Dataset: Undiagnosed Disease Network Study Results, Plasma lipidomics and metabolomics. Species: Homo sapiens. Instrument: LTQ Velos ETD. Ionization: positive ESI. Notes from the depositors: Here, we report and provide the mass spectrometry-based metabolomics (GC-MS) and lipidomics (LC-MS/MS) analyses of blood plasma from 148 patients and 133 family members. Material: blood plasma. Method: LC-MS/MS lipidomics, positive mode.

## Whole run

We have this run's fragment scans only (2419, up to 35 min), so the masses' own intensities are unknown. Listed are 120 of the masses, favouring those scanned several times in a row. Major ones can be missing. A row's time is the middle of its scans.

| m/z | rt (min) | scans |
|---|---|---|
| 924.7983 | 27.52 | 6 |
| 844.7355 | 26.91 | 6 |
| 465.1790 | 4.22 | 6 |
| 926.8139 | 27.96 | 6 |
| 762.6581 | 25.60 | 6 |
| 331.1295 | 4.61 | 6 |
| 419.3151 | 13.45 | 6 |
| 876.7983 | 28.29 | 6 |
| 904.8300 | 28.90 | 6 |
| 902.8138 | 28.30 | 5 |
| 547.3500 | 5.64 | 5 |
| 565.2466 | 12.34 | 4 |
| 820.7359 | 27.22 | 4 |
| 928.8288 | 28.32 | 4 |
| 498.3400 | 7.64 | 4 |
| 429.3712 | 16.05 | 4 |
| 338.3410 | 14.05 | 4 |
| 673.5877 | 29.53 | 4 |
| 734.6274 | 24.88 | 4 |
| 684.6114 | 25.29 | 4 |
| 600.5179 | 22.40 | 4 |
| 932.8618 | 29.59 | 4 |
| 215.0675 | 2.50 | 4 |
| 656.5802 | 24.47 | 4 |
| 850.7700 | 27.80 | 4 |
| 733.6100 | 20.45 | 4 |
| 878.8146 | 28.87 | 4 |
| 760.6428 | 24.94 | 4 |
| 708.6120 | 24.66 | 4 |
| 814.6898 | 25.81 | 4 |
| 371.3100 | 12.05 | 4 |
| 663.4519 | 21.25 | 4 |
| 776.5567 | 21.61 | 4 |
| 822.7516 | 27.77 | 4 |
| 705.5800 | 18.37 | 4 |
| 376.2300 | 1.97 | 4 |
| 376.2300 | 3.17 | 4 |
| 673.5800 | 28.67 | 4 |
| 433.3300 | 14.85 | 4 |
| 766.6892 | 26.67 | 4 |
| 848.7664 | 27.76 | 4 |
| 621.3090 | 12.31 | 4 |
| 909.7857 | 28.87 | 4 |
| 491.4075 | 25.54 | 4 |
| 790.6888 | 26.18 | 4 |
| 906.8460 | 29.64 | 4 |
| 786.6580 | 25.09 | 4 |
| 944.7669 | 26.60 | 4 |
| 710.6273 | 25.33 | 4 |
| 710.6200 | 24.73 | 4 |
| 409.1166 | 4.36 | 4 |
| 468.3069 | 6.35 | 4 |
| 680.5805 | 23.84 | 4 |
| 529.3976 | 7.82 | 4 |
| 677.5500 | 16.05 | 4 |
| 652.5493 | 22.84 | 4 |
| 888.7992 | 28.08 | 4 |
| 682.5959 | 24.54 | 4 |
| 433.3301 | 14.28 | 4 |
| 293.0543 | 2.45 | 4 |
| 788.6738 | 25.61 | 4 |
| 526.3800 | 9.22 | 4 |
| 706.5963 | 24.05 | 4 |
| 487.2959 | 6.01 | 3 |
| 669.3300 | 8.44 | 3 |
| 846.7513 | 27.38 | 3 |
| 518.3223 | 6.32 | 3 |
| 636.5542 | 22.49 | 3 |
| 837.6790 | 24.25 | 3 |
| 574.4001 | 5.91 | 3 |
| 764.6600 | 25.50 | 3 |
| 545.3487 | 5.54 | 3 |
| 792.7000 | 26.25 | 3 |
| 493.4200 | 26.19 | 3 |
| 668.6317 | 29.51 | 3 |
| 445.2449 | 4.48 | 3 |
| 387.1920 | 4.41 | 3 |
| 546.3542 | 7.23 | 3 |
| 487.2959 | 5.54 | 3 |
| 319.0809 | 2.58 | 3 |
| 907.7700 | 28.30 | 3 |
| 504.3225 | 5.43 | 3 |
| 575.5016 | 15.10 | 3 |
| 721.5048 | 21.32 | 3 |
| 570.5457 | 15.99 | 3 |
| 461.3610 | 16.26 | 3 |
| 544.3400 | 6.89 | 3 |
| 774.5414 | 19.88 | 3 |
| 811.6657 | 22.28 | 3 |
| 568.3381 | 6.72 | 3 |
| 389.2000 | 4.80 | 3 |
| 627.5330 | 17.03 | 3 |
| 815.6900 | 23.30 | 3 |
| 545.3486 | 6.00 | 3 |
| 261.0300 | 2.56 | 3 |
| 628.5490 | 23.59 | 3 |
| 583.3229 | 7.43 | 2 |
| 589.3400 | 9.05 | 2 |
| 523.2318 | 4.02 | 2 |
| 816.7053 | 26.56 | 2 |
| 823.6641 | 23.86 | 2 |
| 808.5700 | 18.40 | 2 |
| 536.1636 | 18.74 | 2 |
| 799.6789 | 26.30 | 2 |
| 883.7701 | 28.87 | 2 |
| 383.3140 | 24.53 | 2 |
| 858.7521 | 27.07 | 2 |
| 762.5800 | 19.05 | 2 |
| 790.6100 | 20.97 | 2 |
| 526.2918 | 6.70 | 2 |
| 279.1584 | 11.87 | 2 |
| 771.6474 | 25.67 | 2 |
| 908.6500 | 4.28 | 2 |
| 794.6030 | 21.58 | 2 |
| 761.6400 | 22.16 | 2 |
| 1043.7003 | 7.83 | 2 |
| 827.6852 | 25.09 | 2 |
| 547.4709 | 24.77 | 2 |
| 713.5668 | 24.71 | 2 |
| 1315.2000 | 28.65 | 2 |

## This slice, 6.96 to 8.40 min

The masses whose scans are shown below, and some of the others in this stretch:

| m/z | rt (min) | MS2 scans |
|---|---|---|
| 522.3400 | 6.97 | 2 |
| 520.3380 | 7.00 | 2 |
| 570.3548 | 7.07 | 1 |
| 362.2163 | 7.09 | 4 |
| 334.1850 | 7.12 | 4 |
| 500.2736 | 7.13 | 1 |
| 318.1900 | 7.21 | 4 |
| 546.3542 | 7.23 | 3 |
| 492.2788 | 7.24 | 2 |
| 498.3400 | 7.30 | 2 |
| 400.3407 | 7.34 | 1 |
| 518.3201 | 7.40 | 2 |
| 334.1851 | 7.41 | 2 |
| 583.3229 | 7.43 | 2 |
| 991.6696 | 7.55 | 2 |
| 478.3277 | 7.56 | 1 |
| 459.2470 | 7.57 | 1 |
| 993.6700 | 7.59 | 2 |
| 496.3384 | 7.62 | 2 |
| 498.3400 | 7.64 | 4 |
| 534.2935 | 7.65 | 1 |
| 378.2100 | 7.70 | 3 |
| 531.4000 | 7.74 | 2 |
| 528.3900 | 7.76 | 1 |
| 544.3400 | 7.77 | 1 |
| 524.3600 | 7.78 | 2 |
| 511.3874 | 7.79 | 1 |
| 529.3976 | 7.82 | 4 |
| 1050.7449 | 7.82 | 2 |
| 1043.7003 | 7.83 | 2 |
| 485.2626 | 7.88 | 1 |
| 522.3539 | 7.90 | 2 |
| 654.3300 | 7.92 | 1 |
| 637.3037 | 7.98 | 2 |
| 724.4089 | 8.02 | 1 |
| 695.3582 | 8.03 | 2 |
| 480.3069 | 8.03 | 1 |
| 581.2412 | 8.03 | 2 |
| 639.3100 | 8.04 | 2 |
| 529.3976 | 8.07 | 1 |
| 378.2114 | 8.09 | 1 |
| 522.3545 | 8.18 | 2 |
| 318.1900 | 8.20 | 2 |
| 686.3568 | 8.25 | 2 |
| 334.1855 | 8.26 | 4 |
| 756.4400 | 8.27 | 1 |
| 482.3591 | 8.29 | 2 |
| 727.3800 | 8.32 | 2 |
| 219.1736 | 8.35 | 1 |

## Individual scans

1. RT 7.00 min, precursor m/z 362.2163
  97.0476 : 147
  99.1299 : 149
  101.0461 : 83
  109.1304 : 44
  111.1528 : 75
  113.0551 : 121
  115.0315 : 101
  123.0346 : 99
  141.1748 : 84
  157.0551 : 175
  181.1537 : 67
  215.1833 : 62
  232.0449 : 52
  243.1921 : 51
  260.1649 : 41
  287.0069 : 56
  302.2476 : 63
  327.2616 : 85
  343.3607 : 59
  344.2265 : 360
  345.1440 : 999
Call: Ion formula C17H32NO7+; adduct and structure open. A better scan would help confirm this.

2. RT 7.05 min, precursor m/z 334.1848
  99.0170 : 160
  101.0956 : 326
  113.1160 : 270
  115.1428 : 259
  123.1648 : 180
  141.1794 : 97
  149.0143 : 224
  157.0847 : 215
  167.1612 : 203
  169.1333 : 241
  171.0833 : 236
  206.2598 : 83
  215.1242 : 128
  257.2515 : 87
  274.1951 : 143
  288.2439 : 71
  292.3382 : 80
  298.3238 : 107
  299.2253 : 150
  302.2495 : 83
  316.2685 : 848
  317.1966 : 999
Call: Ion formula C15H28NO7+; adduct and structure open. A better scan would help confirm this.

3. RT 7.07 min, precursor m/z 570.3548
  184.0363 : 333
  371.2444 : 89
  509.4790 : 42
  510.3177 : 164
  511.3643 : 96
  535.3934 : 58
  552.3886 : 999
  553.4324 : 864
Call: Tentative composition C30H53NO7P+. A better scan would help confirm this. Much of the strong signal is not assigned to this ion.

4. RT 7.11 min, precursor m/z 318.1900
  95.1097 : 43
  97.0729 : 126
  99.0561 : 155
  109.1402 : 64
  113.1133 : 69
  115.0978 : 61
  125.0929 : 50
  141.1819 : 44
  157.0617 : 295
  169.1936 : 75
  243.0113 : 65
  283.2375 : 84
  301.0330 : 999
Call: Ion formula C15H28NO6+; adduct and structure open. A better scan would help confirm this. Much of the strong signal is not assigned to this ion.

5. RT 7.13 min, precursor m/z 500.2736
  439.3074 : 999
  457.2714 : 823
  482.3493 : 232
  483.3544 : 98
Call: Tentative composition C23H44NNaO7P+. A better scan would help confirm this.

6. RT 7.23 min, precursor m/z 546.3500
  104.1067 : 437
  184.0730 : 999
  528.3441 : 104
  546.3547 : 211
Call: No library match. Formula candidates: C26H54NNaO7P+, score 0.14. Fragments with one fitting formula: 104.1067 C5H14NO+. Often a marker: 104.1067 (choline); isomers are possible.

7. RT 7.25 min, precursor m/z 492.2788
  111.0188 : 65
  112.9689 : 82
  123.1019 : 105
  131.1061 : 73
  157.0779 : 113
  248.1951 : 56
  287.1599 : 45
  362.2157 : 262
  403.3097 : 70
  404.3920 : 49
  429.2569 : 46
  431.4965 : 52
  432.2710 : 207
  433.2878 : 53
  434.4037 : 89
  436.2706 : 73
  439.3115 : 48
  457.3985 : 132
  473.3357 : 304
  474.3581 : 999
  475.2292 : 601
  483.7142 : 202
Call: Ion formula C23H42NO10+; adduct and structure open. A better scan would help confirm this.

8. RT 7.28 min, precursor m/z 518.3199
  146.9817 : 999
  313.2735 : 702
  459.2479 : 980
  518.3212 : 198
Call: A weak lead: LPC 16:0, C24H50NO7P, [M+Na]+.
Annotated peaks: m/z 518.3212 C24H50NNaO7P+ (precursor); m/z 459.2479 C21H41NaO7P+ (loss of C3H9N); m/z 313.2735 C19H37O3+; m/z 146.9817 C2H5NaO4P+

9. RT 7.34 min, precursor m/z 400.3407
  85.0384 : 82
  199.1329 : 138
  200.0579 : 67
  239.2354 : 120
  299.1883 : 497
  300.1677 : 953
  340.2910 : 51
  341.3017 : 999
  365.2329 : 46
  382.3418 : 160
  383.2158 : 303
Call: Ion formula C23H46NO4+; adduct and structure open.

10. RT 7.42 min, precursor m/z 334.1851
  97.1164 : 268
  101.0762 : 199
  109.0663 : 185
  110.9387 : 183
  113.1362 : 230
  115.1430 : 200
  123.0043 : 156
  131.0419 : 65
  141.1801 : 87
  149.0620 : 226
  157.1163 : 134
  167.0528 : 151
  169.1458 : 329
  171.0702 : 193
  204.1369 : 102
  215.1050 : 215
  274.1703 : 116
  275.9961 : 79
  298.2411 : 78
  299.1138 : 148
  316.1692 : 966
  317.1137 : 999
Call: Ion formula C15H28NO7+; adduct and structure open. A better scan would help confirm this.

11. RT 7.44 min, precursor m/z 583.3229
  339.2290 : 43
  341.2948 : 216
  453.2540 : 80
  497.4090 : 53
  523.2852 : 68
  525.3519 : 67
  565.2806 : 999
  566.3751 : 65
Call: Tentative composition C32H48NaO8+. A better scan would help confirm this. Much of the strong signal is not assigned to this ion.

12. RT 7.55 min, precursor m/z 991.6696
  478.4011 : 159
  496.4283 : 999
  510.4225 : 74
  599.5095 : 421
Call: Ion formula C48H101N2O14P2+; adduct and structure open. A better scan would help confirm this.
Annotated peaks: m/z 478.4011 C26H57NO4P+

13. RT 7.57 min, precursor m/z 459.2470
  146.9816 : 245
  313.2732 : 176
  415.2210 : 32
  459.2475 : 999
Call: Tentatively C=COP(=O)(O)OCC(O)COC(=O)CCCCCCCCCCCCCCC or a related isomer (C21H41O7P, [M+Na]+). Likely class: Glycerophospholipids.
Candidates for C21H41O7P [M+Na]+, with the chance of each: 0.25 C=COP(=O)(O)OCC(O)COC(=O)CCCCCCCCCCCCCCC; 0.10 CCCCCCCCCCCCCCCC(=O)OCC(O)COP1(=O)OCCO1 (in silico); 0.65 something else
Annotated peaks: m/z 459.2475 C21H41NaO7P+ (precursor); m/z 415.2210 C19H37NaO6P+ (loss of C2H4O); m/z 313.2732 C19H37O3+; m/z 146.9816 C2H5NaO4P+

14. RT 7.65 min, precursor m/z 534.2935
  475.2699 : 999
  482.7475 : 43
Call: Ion formula C24H50KNO7P+; adduct and structure open. A better scan would help confirm this. Much of the strong signal is not assigned to this ion.

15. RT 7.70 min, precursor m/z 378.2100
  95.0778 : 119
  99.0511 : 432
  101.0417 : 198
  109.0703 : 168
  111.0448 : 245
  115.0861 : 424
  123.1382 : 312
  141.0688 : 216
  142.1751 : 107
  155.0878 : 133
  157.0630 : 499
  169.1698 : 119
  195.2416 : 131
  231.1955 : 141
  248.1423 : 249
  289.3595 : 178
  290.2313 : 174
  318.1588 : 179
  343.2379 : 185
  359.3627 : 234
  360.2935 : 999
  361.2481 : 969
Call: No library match. No formula scored well. Fragments with one fitting formula: 169.1698 C10H21N2+, 115.0861 C5H11N2O+.

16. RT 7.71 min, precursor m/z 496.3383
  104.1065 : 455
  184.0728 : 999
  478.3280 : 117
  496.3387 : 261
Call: [M+H]+ of LPC 16:0, C24H50NO7P (rule-based lipid annotation).
Annotated peaks: m/z 496.3387 C24H51NO7P+ (precursor); m/z 478.3280 C24H49NO6P+ (loss of H2O); m/z 184.0728 C5H15NO4P+; m/z 104.1065 C5H14NO+

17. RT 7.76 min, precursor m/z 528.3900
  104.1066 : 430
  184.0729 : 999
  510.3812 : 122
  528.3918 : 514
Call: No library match. No formula scored well. Losses from the precursor: H2O to 510.3812. Fragments with one fitting formula: 104.1066 C5H14NO+. Often a marker: 104.1066 (choline); isomers are possible.

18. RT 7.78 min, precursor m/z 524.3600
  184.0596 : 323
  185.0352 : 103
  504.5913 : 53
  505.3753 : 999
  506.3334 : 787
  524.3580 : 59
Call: Tentative composition C26H53NO7P+. The selected precursor is its M+2 isotope peak.

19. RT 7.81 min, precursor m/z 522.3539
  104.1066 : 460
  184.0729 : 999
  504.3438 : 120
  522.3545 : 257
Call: Level 3: LPC 18:1 | C26H52NO7P | [M+H]+.
Annotated peaks: m/z 522.3545 C26H53NO7P+ (precursor); m/z 504.3438 C26H51NO6P+ (loss of H2O); m/z 184.0729 C5H15NO4P+; m/z 104.1066 C5H14NO+

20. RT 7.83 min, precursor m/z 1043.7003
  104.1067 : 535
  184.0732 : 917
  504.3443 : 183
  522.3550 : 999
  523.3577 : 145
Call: Comes out with scan 19, and the two masses fit one molecule, C26H52NO7P, as [M+H]+ there and [2M+H]+ here. So this ion is probably C52H105N2O14P2+.
Annotated peaks: m/z 504.3443 C26H51NO6P+; m/z 184.0732 C5H15NO4P+; m/z 104.1067 C5H14NO+

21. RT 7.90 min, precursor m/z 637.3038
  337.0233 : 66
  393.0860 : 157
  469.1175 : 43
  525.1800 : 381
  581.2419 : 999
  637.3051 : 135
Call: Tentative composition C33H51O8P2+. This ion alone may not settle the call.
Annotated peaks: m/z 637.3051 C33H51O8P2+ (precursor); m/z 581.2419 C29H43O8P2+ (loss of C4H8); m/z 525.1800 C25H35O8P2+; m/z 469.1175 C21H27O8P2+; m/z 393.0860 C15H23O8P2+; m/z 337.0233 C11H15O8P2+

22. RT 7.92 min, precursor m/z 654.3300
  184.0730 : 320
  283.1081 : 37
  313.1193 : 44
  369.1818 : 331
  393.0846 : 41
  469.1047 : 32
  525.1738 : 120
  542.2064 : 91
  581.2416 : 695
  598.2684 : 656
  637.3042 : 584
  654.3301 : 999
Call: Tentative composition C33H54NO8P2+. A better scan would help confirm this.
Annotated peaks: m/z 654.3301 C33H54NO8P2+ (precursor); m/z 637.3042 C33H51O8P2+ (loss of NH3); m/z 598.2684 C29H46NO8P2+ (loss of C4H8); m/z 581.2416 C29H43O8P2+ (loss of C4H11N); m/z 542.2064 C25H38NO8P2+; m/z 393.0846 C15H23O8P2+; m/z 369.1818 C19H30O5P+; m/z 313.1193 C15H22O5P+; m/z 283.1081 C14H20O4P+; m/z 184.0730 C5H15NO4P+

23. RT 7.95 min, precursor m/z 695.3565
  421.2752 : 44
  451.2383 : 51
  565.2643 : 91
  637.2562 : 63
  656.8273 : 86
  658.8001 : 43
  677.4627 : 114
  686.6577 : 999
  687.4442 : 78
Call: Tentative composition C35H57N2O8P2+. This ion alone may not settle the call. Much of the strong signal is not assigned to this ion.

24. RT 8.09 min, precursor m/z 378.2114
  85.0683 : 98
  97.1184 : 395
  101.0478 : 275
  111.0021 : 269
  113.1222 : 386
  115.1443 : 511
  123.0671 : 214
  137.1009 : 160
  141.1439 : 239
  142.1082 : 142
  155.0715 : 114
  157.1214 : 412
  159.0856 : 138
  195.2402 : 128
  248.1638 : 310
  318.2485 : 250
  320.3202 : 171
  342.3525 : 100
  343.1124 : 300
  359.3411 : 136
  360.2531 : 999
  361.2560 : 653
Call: Tentative composition C17H32NO8+. A better scan would help confirm this.

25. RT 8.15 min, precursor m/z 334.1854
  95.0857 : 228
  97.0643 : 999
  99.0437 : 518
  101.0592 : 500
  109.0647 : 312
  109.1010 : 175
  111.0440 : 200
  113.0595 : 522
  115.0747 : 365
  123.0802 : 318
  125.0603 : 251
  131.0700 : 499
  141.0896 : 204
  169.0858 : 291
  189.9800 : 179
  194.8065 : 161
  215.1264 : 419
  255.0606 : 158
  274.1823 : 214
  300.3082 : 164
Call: Tentative composition C15H28NO7+. This spectrum alone may not be enough to confirm it.
Annotated peaks: m/z 215.1264 C11H19O4+; m/z 169.0858 C9H13O3+; m/z 131.0700 C6H11O3+; m/z 125.0603 C7H9O2+; m/z 123.0802 C8H11O+; m/z 115.0747 C6H11O2+; m/z 113.0595 C6H9O2+; m/z 111.0440 C6H7O2+; m/z 109.1010 C8H13+; m/z 109.0647 C7H9O+; m/z 101.0592 C5H9O2+; m/z 99.0437 C5H7O2+; m/z 97.0643 C6H9O+; m/z 95.0857 C7H11+

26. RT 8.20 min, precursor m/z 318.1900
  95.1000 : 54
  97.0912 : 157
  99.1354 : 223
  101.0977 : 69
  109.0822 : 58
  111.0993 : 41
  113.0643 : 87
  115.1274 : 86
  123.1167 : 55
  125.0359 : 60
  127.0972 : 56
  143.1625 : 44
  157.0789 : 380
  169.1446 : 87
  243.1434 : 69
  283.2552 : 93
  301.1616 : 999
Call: Ion formula C15H28NO6+; adduct and structure open. A better scan would help confirm this.

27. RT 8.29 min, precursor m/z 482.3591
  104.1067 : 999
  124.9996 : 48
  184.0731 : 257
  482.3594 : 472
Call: Probably LPC O-16:0, C24H52NO6P, as [M+H]+.
Annotated peaks: m/z 482.3594 C24H53NO6P+ (precursor); m/z 184.0731 C5H15NO4P+; m/z 124.9996 C2H6O4P+; m/z 104.1067 C5H14NO+

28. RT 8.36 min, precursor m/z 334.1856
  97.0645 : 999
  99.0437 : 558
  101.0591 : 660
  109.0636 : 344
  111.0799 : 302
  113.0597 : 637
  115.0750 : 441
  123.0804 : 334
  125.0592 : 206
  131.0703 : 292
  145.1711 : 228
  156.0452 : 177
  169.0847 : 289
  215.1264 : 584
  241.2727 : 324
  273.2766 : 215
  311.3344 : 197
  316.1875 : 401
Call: Tentative composition C15H28NO7+. This spectrum alone may not be enough to confirm it.
Annotated peaks: m/z 215.1264 C11H19O4+; m/z 169.0847 C9H13O3+; m/z 131.0703 C6H11O3+; m/z 125.0592 C7H9O2+; m/z 123.0804 C8H11O+; m/z 115.0750 C6H11O2+; m/z 113.0597 C6H9O2+; m/z 111.0799 C7H11O+; m/z 101.0591 C5H9O2+; m/z 99.0437 C5H7O2+; m/z 97.0645 C6H9O+

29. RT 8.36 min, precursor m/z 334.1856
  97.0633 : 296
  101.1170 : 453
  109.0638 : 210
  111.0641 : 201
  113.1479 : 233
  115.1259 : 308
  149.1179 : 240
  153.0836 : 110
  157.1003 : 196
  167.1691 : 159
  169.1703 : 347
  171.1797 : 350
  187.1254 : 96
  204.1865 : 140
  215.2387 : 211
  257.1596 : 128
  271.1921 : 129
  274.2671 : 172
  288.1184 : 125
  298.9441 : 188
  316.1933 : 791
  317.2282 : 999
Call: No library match. No formula scored well.

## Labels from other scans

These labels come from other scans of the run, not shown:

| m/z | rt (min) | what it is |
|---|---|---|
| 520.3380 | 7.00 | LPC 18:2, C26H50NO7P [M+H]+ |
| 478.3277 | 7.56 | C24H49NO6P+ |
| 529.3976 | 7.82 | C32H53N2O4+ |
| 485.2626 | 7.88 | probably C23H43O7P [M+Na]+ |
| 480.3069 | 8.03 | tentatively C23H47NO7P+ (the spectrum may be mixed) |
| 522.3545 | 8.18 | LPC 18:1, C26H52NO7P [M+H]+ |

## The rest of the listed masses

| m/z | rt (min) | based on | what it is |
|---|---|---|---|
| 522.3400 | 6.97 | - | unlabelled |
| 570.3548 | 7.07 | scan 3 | tentatively C30H53NO7P+ (the spectrum may be mixed) |
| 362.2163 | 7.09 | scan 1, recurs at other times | probably C17H32NO7+ (perhaps background, or a peak's tail) |
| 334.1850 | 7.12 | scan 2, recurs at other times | probably C15H28NO7+ (perhaps background, or a peak's tail) |
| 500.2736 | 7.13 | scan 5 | tentatively C23H44NNaO7P+ |
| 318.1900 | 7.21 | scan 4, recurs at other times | probably C15H28NO6+ (the spectrum may be mixed) (perhaps background, or a peak's tail) |
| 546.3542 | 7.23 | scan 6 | unlabelled |
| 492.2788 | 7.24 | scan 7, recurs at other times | probably C23H42NO10+ (perhaps background, or a peak's tail) |
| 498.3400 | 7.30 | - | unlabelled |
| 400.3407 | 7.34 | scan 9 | probably C23H46NO4+ |
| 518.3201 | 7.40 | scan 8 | tentatively LPC 16:0, C24H50NO7P [M+Na]+ |
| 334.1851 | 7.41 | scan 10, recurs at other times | probably C15H28NO7+ (perhaps background, or a peak's tail) |
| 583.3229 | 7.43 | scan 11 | tentatively C32H48NaO8+ (the spectrum may be mixed) |
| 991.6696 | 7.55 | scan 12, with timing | probably [2M+H]+ of the molecule that gives 496.3384 (LPC 16:0) |
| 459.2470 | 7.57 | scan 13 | tentatively C=COP(=O)(O)OCC(O)COC(=O)CCCCCCCCCCCCCCC or an isomer, C21H41O7P [M+Na]+ |
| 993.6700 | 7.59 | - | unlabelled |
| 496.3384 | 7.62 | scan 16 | LPC 16:0, C24H50NO7P [M+H]+ |
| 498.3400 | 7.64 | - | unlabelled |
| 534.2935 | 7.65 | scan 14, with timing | probably [M+K]+ of the molecule that gives 496.3384 (LPC 16:0) |
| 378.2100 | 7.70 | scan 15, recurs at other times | unlabelled (perhaps background, or a peak's tail) |
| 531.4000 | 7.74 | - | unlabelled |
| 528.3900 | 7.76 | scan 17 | unlabelled |
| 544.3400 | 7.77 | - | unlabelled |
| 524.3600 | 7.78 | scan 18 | perhaps an isotope peak of C26H53NO7P+ |
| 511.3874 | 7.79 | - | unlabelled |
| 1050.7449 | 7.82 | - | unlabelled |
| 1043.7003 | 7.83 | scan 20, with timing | probably [2M+H]+ of the molecule that gives 522.3539 (LPC 18:1) |
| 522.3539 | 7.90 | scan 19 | LPC 18:1, C26H52NO7P [M+H]+ |
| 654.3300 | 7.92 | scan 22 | tentatively C33H54NO8P2+ |
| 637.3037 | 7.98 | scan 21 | tentatively C33H51O8P2+ |
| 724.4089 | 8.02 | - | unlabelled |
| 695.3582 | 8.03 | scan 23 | tentatively C35H57N2O8P2+ (the spectrum may be mixed) |
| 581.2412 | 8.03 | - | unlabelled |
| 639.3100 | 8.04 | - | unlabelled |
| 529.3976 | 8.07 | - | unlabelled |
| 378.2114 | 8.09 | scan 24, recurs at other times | tentatively C17H32NO8+ (perhaps background, or a peak's tail) |
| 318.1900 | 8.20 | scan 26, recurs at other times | probably C15H28NO6+ (perhaps background, or a peak's tail) |
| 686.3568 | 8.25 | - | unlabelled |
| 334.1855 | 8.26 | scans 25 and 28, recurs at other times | tentatively C15H28NO7+ (perhaps background, or a peak's tail) |
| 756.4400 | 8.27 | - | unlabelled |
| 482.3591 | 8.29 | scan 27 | likely LPC O-16:0, C24H52NO6P [M+H]+ |
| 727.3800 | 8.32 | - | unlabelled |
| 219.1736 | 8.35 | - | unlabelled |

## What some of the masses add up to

- At 7.62 min, 3 masses probably come from one molecule, LPC 16:0 (C24H50NO7P): 496.3384 [M+H]+, 534.2935 [M+K]+ and 991.6696 [2M+H]+.
- At 7.90 min, 2 masses probably come from one molecule, LPC 18:1 (C26H52NO7P): 522.3539 [M+H]+ and 1043.7003 [2M+H]+.